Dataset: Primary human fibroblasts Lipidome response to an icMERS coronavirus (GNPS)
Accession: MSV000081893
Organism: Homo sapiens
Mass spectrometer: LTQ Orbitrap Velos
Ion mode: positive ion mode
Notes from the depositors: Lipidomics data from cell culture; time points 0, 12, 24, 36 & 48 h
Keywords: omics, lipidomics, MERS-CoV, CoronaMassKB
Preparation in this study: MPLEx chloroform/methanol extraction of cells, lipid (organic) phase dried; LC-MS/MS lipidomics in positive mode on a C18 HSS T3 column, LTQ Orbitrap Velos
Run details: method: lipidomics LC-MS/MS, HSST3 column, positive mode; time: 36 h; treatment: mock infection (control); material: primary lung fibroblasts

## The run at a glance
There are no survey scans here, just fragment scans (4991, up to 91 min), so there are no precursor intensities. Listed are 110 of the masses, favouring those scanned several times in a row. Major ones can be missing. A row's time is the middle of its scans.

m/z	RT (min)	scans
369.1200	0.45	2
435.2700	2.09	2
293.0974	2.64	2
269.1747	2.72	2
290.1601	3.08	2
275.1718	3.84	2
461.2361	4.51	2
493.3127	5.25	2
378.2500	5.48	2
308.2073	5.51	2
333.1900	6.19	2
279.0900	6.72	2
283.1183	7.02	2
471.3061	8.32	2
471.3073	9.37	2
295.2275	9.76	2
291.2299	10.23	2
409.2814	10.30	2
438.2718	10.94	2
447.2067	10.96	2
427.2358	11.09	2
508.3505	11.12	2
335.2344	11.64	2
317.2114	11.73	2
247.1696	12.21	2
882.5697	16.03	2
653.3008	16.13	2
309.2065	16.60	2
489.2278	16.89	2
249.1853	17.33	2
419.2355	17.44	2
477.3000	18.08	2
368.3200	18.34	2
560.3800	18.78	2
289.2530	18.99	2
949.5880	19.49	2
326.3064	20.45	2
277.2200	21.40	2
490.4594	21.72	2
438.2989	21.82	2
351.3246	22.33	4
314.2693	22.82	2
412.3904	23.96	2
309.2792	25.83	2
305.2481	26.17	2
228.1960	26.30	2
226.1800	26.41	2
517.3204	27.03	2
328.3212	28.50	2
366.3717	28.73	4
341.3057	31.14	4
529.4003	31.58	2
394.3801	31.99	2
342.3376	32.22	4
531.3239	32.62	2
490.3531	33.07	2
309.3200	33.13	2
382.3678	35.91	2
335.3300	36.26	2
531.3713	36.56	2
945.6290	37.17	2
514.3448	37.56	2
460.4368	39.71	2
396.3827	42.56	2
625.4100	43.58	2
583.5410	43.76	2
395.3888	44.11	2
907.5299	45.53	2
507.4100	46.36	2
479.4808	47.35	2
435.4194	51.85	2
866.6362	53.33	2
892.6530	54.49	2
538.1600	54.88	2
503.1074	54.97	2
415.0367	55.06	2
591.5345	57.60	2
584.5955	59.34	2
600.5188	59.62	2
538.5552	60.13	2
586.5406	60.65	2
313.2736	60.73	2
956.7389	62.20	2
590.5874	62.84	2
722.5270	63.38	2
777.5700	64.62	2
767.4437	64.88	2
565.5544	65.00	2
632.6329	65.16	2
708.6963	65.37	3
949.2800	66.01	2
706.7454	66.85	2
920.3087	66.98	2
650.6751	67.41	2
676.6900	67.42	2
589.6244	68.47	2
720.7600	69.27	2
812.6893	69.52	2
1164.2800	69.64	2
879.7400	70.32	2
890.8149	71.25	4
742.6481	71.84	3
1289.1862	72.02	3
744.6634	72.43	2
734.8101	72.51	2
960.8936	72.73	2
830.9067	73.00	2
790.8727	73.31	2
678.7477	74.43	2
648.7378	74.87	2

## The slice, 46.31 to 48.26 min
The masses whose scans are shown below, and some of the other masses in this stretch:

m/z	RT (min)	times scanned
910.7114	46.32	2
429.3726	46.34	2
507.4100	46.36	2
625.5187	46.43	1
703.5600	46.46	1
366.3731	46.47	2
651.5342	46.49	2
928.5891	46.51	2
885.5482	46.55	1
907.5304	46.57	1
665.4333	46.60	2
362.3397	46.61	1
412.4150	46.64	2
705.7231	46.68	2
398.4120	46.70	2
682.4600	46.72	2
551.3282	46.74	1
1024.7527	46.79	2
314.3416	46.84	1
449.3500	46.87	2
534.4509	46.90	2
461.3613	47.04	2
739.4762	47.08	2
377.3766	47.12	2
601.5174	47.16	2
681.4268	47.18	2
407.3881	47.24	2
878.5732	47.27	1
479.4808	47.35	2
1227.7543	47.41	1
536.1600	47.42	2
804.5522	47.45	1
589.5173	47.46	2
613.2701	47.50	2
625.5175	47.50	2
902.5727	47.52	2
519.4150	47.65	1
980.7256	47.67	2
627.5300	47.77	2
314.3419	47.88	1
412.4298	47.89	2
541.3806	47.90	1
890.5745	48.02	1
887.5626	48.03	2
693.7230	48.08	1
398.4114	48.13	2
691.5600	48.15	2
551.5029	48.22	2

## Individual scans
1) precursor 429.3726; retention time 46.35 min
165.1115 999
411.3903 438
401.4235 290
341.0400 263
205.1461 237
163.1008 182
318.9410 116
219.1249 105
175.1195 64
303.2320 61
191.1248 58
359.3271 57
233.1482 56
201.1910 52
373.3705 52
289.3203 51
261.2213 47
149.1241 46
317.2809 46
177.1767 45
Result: Composition C29H49O2+; not identified further. This scan alone may not settle the call. Much of the strong signal is not assigned to this ion.

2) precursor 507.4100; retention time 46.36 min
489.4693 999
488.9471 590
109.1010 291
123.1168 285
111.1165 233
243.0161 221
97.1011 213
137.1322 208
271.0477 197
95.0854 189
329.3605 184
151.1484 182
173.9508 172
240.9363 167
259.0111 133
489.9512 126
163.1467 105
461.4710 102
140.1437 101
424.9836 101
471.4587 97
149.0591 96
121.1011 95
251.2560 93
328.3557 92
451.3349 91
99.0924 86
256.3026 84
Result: Small ions: 151.1484 C11H19+, 140.1437 C9H18N+, 137.1322 C10H17+, 123.1168 C9H15+, 121.1011 C9H13+, 111.1165 C8H15+, 109.1010 C8H13+, 99.0924 C5H11N2+, 97.1011 C7H13+, 95.0854 C7H11+.

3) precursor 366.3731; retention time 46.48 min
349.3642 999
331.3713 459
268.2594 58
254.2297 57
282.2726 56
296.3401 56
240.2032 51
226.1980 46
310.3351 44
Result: Composition C24H48NO+; not identified further. This scan alone may not settle the call. Much of the strong signal is not assigned to this ion.

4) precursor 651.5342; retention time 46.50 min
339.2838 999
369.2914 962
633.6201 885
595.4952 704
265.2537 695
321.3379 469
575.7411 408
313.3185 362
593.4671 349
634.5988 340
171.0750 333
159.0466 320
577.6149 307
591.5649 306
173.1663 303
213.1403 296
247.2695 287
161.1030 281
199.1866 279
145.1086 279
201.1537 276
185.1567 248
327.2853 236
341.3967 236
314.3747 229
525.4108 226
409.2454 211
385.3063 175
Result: Tentative composition C43H71O4+. This scan alone may not settle the call.

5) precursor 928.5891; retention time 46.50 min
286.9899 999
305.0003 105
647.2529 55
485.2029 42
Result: Tentatively the lipid PI 40:6 (C49H83O13P, [M+NH4]+). This scan alone may not settle the call.

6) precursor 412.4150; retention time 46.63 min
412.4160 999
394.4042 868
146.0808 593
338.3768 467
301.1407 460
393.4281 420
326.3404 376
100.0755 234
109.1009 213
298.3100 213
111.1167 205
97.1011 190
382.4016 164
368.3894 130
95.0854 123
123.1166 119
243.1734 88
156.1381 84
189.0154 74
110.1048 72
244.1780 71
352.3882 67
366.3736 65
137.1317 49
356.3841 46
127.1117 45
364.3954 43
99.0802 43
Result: Tentative composition C26H54NO2+. This scan alone may not settle the call.
Assigned peaks:
95.0854 = C7H11+
97.1011 = C7H13+
99.0802 = C6H11O+
100.0755 = C5H10NO+
109.1009 = C8H13+
111.1167 = C8H15+
123.1166 = C9H15+
127.1117 = C8H15O+
137.1317 = C10H17+
156.1381 = C9H18NO+
298.3100 = C19H40NO+
326.3404 = C21H44NO+
338.3768 = C23H48N+
364.3954 = C25H50N+
366.3736 = C24H48NO+
368.3894 = C24H50NO+
382.4016 = C25H52NO+
394.4042 = C26H52NO+
412.4160 = C26H54NO2+ (precursor)

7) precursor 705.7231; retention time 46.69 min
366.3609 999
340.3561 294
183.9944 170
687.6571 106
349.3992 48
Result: Tentative composition C46H93N2O2+.
Assigned peaks:
340.3561 = C22H46NO+

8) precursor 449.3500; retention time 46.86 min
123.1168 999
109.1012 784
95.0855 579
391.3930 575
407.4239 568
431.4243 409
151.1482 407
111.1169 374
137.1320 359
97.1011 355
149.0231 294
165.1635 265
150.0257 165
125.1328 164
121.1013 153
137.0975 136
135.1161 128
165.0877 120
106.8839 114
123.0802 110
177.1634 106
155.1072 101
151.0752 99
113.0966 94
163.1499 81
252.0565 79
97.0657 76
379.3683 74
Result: Small ions: 165.1635 C12H21+, 155.1072 C9H15O2+, 151.1482 C11H19+, 137.1320 C10H17+, 125.1328 C9H17+, 123.1168 C9H15+, 121.1013 C9H13+, 113.0966 C7H13O+, 111.1169 C8H15+, 109.1012 C8H13+, 97.1011 C7H13+, 97.0657 C6H9O+, 95.0855 C7H11+.

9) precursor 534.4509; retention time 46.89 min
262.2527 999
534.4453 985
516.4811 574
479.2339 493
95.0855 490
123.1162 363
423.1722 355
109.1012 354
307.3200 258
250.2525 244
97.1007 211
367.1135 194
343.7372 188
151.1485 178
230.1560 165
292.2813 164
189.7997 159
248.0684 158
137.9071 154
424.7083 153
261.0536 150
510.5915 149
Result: Tentative composition C33H60NO4+. This scan alone may not settle the call.

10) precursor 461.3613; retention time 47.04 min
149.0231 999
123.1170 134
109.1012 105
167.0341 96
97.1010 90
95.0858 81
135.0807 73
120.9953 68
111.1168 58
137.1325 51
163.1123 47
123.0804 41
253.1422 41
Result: C29H49O4+; most likely C29H48O4 as [M+H]+. No structure assigned.
Ranked candidates for C29H48O4 [M+H]+:
1-O-decyl 2-O-undecyl benzene-1,2-dicarboxylate, CCCCCCCCCCCOC(=O)c1ccccc1C(=O)OCCCCCCCCCC (0.19)
2-henicosoxycarbonylbenzoic acid, CCCCCCCCCCCCCCCCCCCCCOC(=O)c1ccccc1C(=O)O (0.07)
1-O-decyl 2-O-(9-methyldecyl) benzene-1,2-dicarboxylate, CCCCCCCCCCOC(=O)c1ccccc1C(=O)OCCCCCCCCC(C)C (0.03)
none of these (0.71)
Assigned peaks:
95.0858 = C7H11+
97.1010 = C7H13+
109.1012 = C8H13+
111.1168 = C8H15+
123.0804 = C8H11O+
123.1170 = C9H15+
135.0807 = C9H11O+
137.1325 = C10H17+
149.0231 = C8H5O3+
163.1123 = C11H15O+
167.0341 = C8H7O4+
253.1422 = C14H21O4+

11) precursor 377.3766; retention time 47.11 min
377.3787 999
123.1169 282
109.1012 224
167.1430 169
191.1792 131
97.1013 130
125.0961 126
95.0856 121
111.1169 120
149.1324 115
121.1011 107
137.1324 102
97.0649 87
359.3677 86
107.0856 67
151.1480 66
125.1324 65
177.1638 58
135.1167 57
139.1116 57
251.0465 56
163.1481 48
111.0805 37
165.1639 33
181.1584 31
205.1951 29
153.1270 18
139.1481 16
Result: Tentative composition C26H49O+.
Assigned peaks:
95.0856 = C7H11+
97.0649 = C6H9O+
97.1013 = C7H13+
107.0856 = C8H11+
109.1012 = C8H13+
111.0805 = C7H11O+
111.1169 = C8H15+
121.1011 = C9H13+
123.1169 = C9H15+
125.0961 = C8H13O+
125.1324 = C9H17+
135.1167 = C10H15+
137.1324 = C10H17+
139.1116 = C9H15O+
139.1481 = C10H19+
149.1324 = C11H17+
151.1480 = C11H19+
153.1270 = C10H17O+
163.1481 = C12H19+
165.1639 = C12H21+
167.1430 = C11H19O+
177.1638 = C13H21+
181.1584 = C12H21O+
191.1792 = C14H23+
205.1951 = C15H25+
359.3677 = C26H47+
377.3787 = C26H49O+ (precursor)

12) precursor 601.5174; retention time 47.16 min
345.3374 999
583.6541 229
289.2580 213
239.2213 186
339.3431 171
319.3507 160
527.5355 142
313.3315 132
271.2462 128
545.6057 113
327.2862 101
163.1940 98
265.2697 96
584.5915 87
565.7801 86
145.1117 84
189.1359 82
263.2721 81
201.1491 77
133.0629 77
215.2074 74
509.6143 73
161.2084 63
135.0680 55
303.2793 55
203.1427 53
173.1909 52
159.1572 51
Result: Tentative composition C39H69O4+.

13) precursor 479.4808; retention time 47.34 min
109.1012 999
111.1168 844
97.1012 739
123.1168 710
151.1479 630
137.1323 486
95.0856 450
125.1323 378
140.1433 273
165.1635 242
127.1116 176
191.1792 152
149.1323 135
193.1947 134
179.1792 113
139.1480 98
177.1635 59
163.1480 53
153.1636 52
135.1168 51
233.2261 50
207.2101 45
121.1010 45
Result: Tentative composition C32H63O2+. This scan alone may not settle the call.
Assigned peaks:
95.0856 = C7H11+
97.1012 = C7H13+
109.1012 = C8H13+
111.1168 = C8H15+
121.1010 = C9H13+
123.1168 = C9H15+
125.1323 = C9H17+
127.1116 = C8H15O+
135.1168 = C10H15+
137.1323 = C10H17+
139.1480 = C10H19+
149.1323 = C11H17+
151.1479 = C11H19+
153.1636 = C11H21+
163.1480 = C12H19+
165.1635 = C12H21+
177.1635 = C13H21+
179.1792 = C13H23+
191.1792 = C14H23+
193.1947 = C14H25+
207.2101 = C15H27+
233.2261 = C17H29+

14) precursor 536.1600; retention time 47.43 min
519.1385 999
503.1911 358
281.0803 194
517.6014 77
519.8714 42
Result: Reads as siloxane background ion. This scan alone may not settle the call.

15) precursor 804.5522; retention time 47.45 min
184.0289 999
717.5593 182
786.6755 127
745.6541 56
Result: Tentative composition C46H79NO8P+.
Assigned peaks:
184.0289 = C8H9O3P+•
717.5593 = C44H78O5P+

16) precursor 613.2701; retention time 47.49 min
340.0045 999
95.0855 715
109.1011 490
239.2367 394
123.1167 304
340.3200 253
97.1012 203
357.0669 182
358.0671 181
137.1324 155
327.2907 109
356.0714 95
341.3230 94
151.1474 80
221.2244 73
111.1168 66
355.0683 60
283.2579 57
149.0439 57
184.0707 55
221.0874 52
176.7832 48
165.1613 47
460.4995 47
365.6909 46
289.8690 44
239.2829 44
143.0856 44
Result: Small ions: 137.1324 C10H17+, 123.1167 C9H15+, 111.1168 C8H15+, 109.1011 C8H13+, 97.1012 C7H13+, 95.0855 C7H11+.

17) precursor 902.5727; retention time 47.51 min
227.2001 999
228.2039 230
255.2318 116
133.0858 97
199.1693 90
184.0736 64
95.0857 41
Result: Likely the lipid PI 38:5 (C47H81O13P, [M+NH4]+). Another ion of the same compound would help confirm this.
Assigned peaks:
95.0857 = C7H11+
184.0736 = C5H15NO4P+
199.1693 = C12H23O2+
227.2001 = C14H27O2+
255.2318 = C16H31O2+

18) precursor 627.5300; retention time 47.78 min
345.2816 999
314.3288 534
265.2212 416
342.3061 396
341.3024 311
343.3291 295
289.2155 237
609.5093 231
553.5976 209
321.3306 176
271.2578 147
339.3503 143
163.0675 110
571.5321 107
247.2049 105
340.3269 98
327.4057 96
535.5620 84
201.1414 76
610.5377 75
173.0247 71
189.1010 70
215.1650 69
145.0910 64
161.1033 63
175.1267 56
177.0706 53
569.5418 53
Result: Tentative composition C41H71O4+. This scan alone may not settle the call.

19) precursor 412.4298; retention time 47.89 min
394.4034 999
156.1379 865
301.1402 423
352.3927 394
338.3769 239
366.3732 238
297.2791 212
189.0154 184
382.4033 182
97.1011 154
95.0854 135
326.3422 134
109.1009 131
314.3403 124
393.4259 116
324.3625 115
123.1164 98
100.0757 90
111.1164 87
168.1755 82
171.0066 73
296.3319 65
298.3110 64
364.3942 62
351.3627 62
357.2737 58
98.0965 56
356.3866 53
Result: Small ions: 168.1755 C11H22N+, 123.1164 C9H15+, 111.1164 C8H15+, 109.1009 C8H13+, 98.0965 C6H12N+, 97.1011 C7H13+, 95.0854 C7H11+.

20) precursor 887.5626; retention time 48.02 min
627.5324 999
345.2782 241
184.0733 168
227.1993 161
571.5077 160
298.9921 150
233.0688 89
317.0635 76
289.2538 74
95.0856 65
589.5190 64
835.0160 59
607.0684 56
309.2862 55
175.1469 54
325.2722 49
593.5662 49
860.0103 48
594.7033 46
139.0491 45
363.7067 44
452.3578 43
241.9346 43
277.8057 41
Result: C47H84O13P+; most likely C47H83O13P as [M+H]+. No structure assigned.
Assigned peaks:
95.0856 = C7H11+
175.1469 = C13H19+
227.1993 = C14H27O2+
289.2538 = C20H33O+
325.2722 = C20H37O3+
345.2782 = C23H37O2+
571.5077 = C38H67O3+
589.5190 = C38H69O4+
593.5662 = C42H73O+
627.5324 = C41H71O4+

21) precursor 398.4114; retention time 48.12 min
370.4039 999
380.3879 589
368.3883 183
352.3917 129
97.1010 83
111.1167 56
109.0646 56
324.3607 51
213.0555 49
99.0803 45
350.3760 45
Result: Small ions: 111.1167 C8H15+, 97.1010 C7H13+.

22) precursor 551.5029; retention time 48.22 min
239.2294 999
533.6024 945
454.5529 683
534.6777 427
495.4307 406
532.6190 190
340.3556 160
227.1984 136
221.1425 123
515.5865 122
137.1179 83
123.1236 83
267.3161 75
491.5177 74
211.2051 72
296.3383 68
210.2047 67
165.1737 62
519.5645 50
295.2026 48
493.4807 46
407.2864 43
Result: Composition C35H67O4+; not identified further. This scan alone may not settle the call.

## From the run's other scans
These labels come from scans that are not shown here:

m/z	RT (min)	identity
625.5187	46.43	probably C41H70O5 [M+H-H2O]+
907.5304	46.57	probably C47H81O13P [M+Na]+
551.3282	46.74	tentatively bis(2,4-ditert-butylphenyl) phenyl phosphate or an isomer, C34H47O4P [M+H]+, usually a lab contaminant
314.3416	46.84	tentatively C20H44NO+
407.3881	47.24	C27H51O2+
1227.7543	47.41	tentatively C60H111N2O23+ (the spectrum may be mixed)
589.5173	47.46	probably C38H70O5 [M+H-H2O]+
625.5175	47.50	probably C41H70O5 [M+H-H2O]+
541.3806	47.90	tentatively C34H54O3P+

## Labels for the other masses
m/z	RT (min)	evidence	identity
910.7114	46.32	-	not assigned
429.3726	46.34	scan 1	probably C29H49O2+ (the spectrum may be mixed)
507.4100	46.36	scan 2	not assigned
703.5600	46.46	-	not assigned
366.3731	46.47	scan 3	probably C24H48NO+ (the spectrum may be mixed)
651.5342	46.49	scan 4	tentatively C43H71O4+
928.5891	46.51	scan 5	tentatively PI 40:6, C49H83O13P [M+NH4]+
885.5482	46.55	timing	probably [M+H]+ of the molecule that gives 907.5304 (C47H81O13P)
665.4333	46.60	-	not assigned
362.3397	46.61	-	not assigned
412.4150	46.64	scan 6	tentatively C26H54NO2+
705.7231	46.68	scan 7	tentatively C46H93N2O2+
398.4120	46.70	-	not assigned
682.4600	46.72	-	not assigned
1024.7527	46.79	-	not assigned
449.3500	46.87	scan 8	not assigned
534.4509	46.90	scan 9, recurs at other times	tentatively C33H60NO4+ (perhaps background, or a peak's tail)
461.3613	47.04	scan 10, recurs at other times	probably C29H48O4 [M+H]+ (perhaps background, or a peak's tail)
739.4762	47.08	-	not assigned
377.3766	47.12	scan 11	tentatively C26H49O+
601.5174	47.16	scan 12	tentatively C39H69O4+
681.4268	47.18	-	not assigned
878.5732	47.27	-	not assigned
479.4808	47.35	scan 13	tentatively C32H63O2+
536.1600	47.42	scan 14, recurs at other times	probably a siloxane background ion (perhaps background, or a peak's tail)
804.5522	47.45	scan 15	tentatively C46H79NO8P+
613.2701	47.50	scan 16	not assigned
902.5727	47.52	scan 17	likely PI 38:5, C47H81O13P [M+NH4]+
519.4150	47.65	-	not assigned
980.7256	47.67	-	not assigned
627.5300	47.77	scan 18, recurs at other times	tentatively C41H71O4+ (perhaps background, or a peak's tail)
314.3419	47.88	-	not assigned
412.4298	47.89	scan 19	not assigned
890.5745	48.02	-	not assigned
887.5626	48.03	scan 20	probably C47H83O13P [M+H]+
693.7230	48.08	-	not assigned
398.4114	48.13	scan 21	not assigned
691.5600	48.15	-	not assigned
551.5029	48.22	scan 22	probably C35H67O4+

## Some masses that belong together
- At 46.57 min, 2 masses probably come from one molecule, C47H81O13P: 907.5304 [M+Na]+ and 885.5482 [M+H]+.